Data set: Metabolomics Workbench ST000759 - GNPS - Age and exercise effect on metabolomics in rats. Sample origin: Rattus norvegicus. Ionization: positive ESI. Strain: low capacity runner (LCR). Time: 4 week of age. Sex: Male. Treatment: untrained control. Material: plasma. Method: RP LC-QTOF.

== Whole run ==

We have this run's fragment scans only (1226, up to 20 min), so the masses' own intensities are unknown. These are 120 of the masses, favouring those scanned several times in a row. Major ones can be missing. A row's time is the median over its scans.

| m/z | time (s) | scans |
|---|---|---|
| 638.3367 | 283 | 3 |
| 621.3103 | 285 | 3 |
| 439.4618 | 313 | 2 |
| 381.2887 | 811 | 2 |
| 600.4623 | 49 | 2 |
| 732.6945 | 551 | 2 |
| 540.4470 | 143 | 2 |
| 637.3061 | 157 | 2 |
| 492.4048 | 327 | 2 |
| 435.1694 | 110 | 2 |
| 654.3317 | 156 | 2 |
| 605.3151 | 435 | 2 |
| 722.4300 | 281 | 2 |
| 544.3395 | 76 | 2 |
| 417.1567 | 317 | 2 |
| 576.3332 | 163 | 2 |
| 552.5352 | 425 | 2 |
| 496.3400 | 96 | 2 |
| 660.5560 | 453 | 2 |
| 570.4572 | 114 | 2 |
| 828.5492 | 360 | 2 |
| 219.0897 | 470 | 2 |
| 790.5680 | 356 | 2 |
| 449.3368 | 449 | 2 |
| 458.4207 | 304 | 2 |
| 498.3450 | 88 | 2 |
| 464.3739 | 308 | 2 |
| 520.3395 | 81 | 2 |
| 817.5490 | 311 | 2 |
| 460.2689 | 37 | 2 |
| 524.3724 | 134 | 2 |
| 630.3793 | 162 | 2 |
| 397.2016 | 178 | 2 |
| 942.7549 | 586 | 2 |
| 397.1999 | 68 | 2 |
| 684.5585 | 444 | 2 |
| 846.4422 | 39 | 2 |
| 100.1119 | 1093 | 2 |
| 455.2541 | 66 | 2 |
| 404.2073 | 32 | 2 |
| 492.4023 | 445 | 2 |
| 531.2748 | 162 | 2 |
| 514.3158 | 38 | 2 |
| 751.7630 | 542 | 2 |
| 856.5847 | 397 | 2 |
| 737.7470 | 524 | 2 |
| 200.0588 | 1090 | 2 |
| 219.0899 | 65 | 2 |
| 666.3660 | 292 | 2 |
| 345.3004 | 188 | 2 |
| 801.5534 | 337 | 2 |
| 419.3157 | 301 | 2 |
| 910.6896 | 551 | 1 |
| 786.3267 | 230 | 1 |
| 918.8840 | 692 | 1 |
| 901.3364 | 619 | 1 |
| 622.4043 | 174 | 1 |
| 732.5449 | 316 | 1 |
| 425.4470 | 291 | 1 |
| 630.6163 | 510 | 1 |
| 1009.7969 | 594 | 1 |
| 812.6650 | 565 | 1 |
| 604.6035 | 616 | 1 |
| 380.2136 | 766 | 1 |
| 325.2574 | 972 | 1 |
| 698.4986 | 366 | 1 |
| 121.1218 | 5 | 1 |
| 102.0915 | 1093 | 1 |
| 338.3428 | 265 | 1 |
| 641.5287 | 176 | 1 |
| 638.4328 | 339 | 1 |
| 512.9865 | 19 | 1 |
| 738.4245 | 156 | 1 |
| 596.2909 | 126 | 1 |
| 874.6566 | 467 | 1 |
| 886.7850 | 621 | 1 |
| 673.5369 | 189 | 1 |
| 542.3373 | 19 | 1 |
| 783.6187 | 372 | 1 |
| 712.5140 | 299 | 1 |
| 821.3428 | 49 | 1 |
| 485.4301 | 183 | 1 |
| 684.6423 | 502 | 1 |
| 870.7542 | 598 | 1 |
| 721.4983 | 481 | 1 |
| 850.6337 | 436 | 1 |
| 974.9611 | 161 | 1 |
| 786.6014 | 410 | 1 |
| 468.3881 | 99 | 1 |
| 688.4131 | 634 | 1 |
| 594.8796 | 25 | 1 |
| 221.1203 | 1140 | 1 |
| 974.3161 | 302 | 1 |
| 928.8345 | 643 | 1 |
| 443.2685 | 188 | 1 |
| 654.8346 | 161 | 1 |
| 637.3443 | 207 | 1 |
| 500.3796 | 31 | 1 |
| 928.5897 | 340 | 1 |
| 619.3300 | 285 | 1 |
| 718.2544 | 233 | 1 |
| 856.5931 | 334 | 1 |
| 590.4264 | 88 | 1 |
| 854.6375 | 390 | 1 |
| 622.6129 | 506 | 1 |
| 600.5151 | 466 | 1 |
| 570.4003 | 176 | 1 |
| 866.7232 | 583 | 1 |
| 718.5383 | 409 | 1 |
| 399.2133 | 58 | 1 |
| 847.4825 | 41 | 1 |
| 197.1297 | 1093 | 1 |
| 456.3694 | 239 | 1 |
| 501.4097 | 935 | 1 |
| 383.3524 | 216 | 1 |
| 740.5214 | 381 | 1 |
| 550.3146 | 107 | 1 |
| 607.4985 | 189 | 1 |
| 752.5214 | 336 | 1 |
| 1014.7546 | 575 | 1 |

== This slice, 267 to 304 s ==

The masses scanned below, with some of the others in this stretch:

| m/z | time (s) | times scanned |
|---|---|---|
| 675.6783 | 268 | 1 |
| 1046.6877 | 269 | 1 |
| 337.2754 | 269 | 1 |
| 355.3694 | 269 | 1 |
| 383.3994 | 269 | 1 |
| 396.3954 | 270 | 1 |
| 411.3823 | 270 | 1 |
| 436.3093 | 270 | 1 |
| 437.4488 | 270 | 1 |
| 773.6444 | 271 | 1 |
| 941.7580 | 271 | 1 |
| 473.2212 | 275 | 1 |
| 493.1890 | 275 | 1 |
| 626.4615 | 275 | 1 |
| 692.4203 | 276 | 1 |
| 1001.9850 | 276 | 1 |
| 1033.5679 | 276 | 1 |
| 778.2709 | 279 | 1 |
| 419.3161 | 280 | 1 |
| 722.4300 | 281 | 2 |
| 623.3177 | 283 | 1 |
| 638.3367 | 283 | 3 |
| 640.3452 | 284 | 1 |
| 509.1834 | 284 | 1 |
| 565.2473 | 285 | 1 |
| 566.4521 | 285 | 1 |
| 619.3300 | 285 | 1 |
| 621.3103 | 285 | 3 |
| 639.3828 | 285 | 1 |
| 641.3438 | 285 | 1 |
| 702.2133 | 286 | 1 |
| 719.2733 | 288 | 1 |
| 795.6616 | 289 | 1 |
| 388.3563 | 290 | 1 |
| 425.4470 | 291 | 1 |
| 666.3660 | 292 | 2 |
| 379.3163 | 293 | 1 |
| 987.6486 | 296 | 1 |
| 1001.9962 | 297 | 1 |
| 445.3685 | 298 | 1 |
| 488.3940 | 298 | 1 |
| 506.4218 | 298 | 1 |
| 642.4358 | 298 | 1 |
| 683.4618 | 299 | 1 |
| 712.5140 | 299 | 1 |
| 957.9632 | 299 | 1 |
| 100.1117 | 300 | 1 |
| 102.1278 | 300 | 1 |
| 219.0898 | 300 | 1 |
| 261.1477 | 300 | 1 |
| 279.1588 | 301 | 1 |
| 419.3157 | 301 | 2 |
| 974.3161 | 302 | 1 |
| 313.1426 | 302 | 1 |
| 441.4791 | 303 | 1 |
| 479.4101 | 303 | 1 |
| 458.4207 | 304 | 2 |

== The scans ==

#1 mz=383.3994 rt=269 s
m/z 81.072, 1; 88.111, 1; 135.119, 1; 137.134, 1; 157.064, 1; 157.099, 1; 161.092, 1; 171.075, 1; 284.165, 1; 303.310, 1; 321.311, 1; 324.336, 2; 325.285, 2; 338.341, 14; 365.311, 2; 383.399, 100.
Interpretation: Losses from the precursor: C2H7N to 338.341. Tentative formulas, best first: C24H51N2O+ 0.16.

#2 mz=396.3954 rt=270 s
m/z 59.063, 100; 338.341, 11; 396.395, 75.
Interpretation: Ion formula probably C24H50N3O+. This ion alone may not settle the call. Some main peaks are unassigned, so the spectrum may be mixed.

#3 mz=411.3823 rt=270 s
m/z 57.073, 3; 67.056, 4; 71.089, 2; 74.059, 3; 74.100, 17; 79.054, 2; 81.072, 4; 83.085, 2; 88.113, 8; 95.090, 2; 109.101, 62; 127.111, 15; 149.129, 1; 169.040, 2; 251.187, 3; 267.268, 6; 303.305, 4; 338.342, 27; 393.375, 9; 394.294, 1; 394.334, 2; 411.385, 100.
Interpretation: Ion formula probably C26H51O3+. Confidence 0.69.
Ranked candidates for C26H50O3 [M+H]+:
  octyl (Z,12R)-12-hydroxyoctadec-9-enoate, CCCCCCCCOC(=O)CCCCCCCC=CCC(O)CCCCCC 0.07
  4-(oxolan-2-yl)butan-2-yl octadecanoate, CCCCCCCCCCCCCCCCCC(=O)OC(C)CCC1CCCO1 0.07
  something else 0.86
Peaks:
  411.385 = C26H51O3+ precursor
  393.375 = C26H49O2+ loss of H2O
  267.268 = C18H35O+
  127.111 = C8H15O+
  109.101 = C8H13+

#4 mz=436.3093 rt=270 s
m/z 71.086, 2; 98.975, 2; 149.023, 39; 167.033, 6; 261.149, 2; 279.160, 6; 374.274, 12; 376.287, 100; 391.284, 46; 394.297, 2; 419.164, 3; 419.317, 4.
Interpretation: Losses from the precursor: C2H4O2 to 376.287. Tentative formulas, best first: C25H42NO5+ 0.16.

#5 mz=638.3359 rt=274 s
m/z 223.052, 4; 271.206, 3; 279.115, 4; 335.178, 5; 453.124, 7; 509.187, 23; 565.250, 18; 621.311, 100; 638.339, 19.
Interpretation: Ion formula probably C33H54NO7P2+. Confidence 0.59.
Ranked candidates for C33H50O7P2 [M+NH4]+:
  CC(C)(C)c1ccc(OP2OCC3(CO2)COP(=O)(Oc2ccc(C(C)(C)C)cc2C(C)(C)C)OC3)c(C(C)(C)C)c1 0.39
  something else 0.61
Peaks:
  638.339 = C33H54NO7P2+ precursor
  621.311 = C33H51O7P2+ loss of NH3
  565.250 = C29H43O7P2+ loss of C4H11N
  509.187 = C25H35O7P2+
  453.124 = C21H27O7P2+

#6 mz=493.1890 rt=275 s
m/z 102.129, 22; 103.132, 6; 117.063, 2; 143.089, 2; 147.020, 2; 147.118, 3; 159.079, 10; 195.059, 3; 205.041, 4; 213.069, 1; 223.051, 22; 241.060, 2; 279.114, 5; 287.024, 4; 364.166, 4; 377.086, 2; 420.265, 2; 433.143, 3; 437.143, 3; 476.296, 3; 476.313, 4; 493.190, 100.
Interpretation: Small ions: 147.118 C11H15+, 102.129 C6H16N+.

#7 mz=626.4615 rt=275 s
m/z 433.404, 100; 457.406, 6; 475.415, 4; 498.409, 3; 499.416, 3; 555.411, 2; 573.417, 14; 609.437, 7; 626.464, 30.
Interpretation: Ion C35H64NO8+, likely [M+NH4]+ of C35H60O8; structure open. Confidence 0.82.
Ranked candidates for C35H60O8 [M+NH4]+:
  CCCCCCCCCCCCCCCCCCCCCCCc1cc(O)cc(OC2OC(C(=O)O)C(O)C(O)C2O)c1 (in silico) 0.14
  CCCCCCCCCCCCCCCCCCCCCc1cc(OC)c(C)c(OC2OC(C(=O)O)C(O)C(O)C2O)c1 (in silico) 0.03
  something else 0.83
Peaks:
  626.464 = C35H64NO8+ precursor
  609.437 = C35H61O8+ loss of NH3
  573.417 = C35H57O6+ loss of 2 H2O + NH3
  457.406 = C31H53O2+
  433.404 = C29H53O2+

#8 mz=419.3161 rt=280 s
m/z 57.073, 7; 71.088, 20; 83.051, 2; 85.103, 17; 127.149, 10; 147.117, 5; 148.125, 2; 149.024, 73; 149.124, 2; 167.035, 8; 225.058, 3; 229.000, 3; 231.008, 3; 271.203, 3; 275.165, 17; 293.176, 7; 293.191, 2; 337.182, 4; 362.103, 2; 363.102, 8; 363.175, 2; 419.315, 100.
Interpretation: Small ions: 127.149 C9H19+. Tentative formulas, best first: C26H43O4+ 0.37. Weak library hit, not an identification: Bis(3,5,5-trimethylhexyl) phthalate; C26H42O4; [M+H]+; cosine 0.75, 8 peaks.

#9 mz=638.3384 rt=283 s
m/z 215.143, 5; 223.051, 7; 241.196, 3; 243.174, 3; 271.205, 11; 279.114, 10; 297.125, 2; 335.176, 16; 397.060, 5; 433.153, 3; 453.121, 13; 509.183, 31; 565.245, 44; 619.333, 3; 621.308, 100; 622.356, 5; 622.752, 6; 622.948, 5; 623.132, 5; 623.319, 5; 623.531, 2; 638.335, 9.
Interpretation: Ion formula probably C33H54NO7P2+. Confidence 0.59.
Ranked candidates for C33H50O7P2 [M+NH4]+:
  CC(C)(C)c1ccc(OP2OCC3(CO2)COP(=O)(Oc2ccc(C(C)(C)C)cc2C(C)(C)C)OC3)c(C(C)(C)C)c1 0.39
  something else 0.61
Peaks:
  638.335 = C33H54NO7P2+ precursor
  621.308 = C33H51O7P2+ loss of NH3
  565.245 = C29H43O7P2+ loss of C4H11N
  509.183 = C25H35O7P2+
  453.121 = C21H27O7P2+
  397.060 = C17H19O7P2+
  271.205 = C19H27O+
  215.143 = C15H19O+

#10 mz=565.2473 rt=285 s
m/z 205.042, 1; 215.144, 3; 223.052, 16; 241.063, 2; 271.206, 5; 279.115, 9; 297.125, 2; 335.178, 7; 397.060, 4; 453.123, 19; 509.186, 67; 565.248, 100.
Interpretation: Ion formula probably C29H43O7P2+. Confidence 0.58.
Peaks:
  565.248 = C29H43O7P2+ precursor
  509.186 = C25H35O7P2+ loss of C4H8
  453.123 = C21H27O7P2+
  397.060 = C17H19O7P2+
  271.206 = C19H27O+
  223.052 = C11H12O3P+

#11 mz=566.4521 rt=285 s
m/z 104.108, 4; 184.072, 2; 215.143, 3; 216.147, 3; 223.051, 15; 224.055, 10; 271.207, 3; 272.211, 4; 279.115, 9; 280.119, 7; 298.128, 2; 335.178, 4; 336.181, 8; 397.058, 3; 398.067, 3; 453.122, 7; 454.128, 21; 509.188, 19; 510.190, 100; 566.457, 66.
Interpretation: Ion formula probably C30H65NO6P+.

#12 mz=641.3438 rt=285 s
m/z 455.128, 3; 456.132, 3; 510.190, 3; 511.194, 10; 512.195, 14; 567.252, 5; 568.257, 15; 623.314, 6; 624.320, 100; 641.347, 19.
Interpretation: Losses from the precursor: NH3 to 624.320. Tentative formulas, best first: C35H49N2O9+ 0.30.

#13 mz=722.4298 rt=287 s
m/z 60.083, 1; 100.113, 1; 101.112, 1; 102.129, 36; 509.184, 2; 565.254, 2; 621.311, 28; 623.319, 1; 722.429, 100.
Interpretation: Small ions: 102.129 C6H16N+. Tentative formulas, best first: C35H64NO14+ 0.11.

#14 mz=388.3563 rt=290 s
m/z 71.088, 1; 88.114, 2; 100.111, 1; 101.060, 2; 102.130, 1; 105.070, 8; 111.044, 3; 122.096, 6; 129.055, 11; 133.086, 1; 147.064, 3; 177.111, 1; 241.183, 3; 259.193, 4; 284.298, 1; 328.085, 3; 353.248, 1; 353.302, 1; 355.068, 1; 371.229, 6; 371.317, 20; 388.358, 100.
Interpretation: Small ions: 105.070 C8H9+, 88.114 C5H14N+.

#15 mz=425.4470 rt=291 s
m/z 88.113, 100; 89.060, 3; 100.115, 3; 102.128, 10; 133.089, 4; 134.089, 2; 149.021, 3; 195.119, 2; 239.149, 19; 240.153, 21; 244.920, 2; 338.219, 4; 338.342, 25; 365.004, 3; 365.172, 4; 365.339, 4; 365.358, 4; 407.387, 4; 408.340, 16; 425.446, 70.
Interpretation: Small ions: 102.128 C6H16N+, 88.113 C5H14N+. Tentative formulas, best first: C27H57N2O+ 0.14.

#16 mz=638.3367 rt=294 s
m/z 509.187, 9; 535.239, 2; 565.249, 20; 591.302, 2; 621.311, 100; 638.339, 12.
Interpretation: Ion formula probably C33H54NO7P2+. Confidence 0.59.
Ranked candidates for C33H50O7P2 [M+NH4]+:
  CC(C)(C)c1ccc(OP2OCC3(CO2)COP(=O)(Oc2ccc(C(C)(C)C)cc2C(C)(C)C)OC3)c(C(C)(C)C)c1 0.39
  something else 0.61
Peaks:
  638.339 = C33H54NO7P2+ precursor
  621.311 = C33H51O7P2+ loss of NH3
  565.249 = C29H43O7P2+ loss of C4H11N
  509.187 = C25H35O7P2+

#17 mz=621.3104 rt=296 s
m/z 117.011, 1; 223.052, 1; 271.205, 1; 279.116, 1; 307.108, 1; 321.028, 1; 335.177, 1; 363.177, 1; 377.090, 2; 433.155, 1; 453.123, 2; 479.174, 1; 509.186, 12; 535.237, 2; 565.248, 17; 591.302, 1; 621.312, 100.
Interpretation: Ion formula probably C33H51O7P2+. Confidence 0.62.
Ranked candidates for C33H50O7P2 [M+H]+:
  CC(C)(C)c1ccc(OP2OCC3(CO2)COP(=O)(Oc2ccc(C(C)(C)C)cc2C(C)(C)C)OC3)c(C(C)(C)C)c1 0.39
  something else 0.61
Peaks:
  621.312 = C33H51O7P2+ precursor
  591.302 = C32H49O6P2+ loss of CH2O
  565.248 = C29H43O7P2+ loss of C4H8
  535.237 = C28H41O6P2+ loss of C5H10O
  509.186 = C25H35O7P2+
  479.174 = C24H33O6P2+
  453.123 = C21H27O7P2+
  377.090 = C15H23O7P2+
  321.028 = C11H15O7P2+
  271.205 = C19H27O+
  223.052 = C11H12O3P+

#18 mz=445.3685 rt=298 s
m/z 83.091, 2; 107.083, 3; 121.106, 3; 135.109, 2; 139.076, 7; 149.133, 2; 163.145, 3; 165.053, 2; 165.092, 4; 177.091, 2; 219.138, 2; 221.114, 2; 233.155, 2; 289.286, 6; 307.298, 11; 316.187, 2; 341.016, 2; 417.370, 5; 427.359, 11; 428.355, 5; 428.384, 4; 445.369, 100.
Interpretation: Ion formula probably C29H49O3+.

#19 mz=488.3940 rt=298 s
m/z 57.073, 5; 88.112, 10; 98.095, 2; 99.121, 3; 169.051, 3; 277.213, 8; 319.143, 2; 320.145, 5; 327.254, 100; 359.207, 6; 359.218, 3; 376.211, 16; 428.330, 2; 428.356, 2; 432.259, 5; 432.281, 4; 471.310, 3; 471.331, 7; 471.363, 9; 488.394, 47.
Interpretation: Ion C27H54NO6+, likely [M+NH4]+ of C27H50O6; structure open. Confidence 0.76. Likely class: Glycerolipids.
Peaks:
  488.394 = C27H54NO6+ precursor
  327.254 = C19H35O4+

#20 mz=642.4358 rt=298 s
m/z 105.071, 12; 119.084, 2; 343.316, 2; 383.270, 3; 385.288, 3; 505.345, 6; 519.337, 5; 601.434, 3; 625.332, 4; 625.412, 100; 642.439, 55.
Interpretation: Ion formula probably C38H60NO7+. Confidence 0.51.
Ranked candidates for C38H56O7 [M+NH4]+:
  CCCCCCCCCCCCCCCC(=O)OCC(O)C1OC(c2ccc(C)cc2)OC2COC(c3ccc(C)cc3)OC21 (in silico) 0.10
  something else 0.90
Peaks:
  642.439 = C38H60NO7+ precursor
  625.412 = C38H57O7+ loss of NH3
  519.337 = C30H47O7+
  105.071 = C8H9+

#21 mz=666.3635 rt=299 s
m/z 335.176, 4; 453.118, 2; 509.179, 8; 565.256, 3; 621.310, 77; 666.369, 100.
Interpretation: Losses from the precursor: C2H7N to 621.310. Tentative formulas, best first: C30H56N3O11S+ 0.09.

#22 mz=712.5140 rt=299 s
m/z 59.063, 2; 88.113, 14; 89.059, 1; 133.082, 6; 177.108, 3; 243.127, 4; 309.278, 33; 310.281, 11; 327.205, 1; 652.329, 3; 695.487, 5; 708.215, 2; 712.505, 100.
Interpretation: Losses from the precursor: NH3 to 695.487. Small ions: 88.113 C5H14N+.

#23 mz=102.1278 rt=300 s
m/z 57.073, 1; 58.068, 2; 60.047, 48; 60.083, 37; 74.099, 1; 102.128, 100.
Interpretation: Ion formula probably C6H16N+.

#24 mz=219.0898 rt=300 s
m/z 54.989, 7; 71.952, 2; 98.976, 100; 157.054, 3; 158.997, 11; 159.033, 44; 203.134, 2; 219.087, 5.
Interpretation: Reads as metal adduct ion. Confidence 0.71.

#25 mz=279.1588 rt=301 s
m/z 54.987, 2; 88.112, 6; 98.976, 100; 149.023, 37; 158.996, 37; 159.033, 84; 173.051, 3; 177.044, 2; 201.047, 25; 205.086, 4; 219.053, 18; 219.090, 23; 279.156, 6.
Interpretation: Reads as calcium adduct ion (CaC10H27N2O4+). Confidence 0.73.

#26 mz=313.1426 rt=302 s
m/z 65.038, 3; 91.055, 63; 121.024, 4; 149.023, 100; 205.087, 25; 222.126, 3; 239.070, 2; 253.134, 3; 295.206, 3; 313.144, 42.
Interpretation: [M+H]+ of C19H20O4; probably Benzyl butyl phthalate, CCCCOC(=O)c1ccccc1C(=O)OCc1ccccc1 or a near isomer. Confidence 0.81. Likely class: Benzene and substituted derivatives.
Ranked candidates for C19H20O4 [M+H]+:
  Benzyl butyl phthalate, CCCCOC(=O)c1ccccc1C(=O)OCc1ccccc1 0.45
  something else 0.55
Peaks:
  313.144 = C19H21O4+ precursor
  205.087 = C12H13O3+
  149.023 = C8H5O3+
  91.055 = C7H7+

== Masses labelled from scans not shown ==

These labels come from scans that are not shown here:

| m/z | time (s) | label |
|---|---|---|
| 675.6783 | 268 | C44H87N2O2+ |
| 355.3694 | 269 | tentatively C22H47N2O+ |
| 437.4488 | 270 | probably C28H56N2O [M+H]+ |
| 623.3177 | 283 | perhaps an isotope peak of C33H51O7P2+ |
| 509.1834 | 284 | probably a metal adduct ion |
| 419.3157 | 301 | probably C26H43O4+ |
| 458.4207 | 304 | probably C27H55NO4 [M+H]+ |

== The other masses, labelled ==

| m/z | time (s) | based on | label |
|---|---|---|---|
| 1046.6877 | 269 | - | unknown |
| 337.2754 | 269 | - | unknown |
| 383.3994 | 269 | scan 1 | unknown |
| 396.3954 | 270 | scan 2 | tentatively C24H50N3O+ (the spectrum may be mixed) |
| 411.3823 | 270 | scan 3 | tentatively C26H51O3+ |
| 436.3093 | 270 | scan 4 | unknown |
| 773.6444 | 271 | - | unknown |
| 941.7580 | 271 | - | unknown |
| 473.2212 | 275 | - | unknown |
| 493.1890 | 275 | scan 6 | unknown |
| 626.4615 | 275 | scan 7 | probably C35H60O8 [M+NH4]+ |
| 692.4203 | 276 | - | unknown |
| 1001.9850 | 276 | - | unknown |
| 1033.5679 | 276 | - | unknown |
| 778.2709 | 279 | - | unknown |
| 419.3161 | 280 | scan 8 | unknown |
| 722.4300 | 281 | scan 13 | unknown |
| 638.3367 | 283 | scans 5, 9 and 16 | tentatively C33H54NO7P2+ |
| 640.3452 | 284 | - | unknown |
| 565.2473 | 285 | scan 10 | tentatively C29H43O7P2+ |
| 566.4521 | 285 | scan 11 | tentatively C30H65NO6P+ |
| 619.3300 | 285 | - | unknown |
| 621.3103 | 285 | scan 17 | tentatively C33H51O7P2+ |
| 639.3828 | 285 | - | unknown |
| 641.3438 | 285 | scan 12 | unknown |
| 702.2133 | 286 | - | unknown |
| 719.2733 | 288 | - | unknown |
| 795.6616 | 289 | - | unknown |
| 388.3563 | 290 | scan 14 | unknown |
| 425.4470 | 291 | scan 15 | unknown |
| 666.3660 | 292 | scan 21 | unknown |
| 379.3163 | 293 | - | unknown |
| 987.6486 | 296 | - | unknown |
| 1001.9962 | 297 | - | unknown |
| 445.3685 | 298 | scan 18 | tentatively C29H49O3+ |
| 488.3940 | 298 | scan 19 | probably C27H50O6 [M+NH4]+ |
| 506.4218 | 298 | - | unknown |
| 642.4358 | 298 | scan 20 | tentatively C38H60NO7+ |
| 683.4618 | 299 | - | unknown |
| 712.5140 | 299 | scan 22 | unknown |
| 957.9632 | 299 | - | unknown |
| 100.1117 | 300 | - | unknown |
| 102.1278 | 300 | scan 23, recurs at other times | tentatively C6H16N+ (perhaps background, or a peak's tail) |
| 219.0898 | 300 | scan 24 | probably a metal adduct ion |
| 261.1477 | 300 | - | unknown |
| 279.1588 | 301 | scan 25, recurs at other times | probably a calcium adduct ion (perhaps background, or a peak's tail) |
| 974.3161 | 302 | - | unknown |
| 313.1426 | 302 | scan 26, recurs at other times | likely Benzyl butyl phthalate or an isomer, C19H20O4 [M+H]+, usually a lab contaminant (perhaps background, or a peak's tail) |
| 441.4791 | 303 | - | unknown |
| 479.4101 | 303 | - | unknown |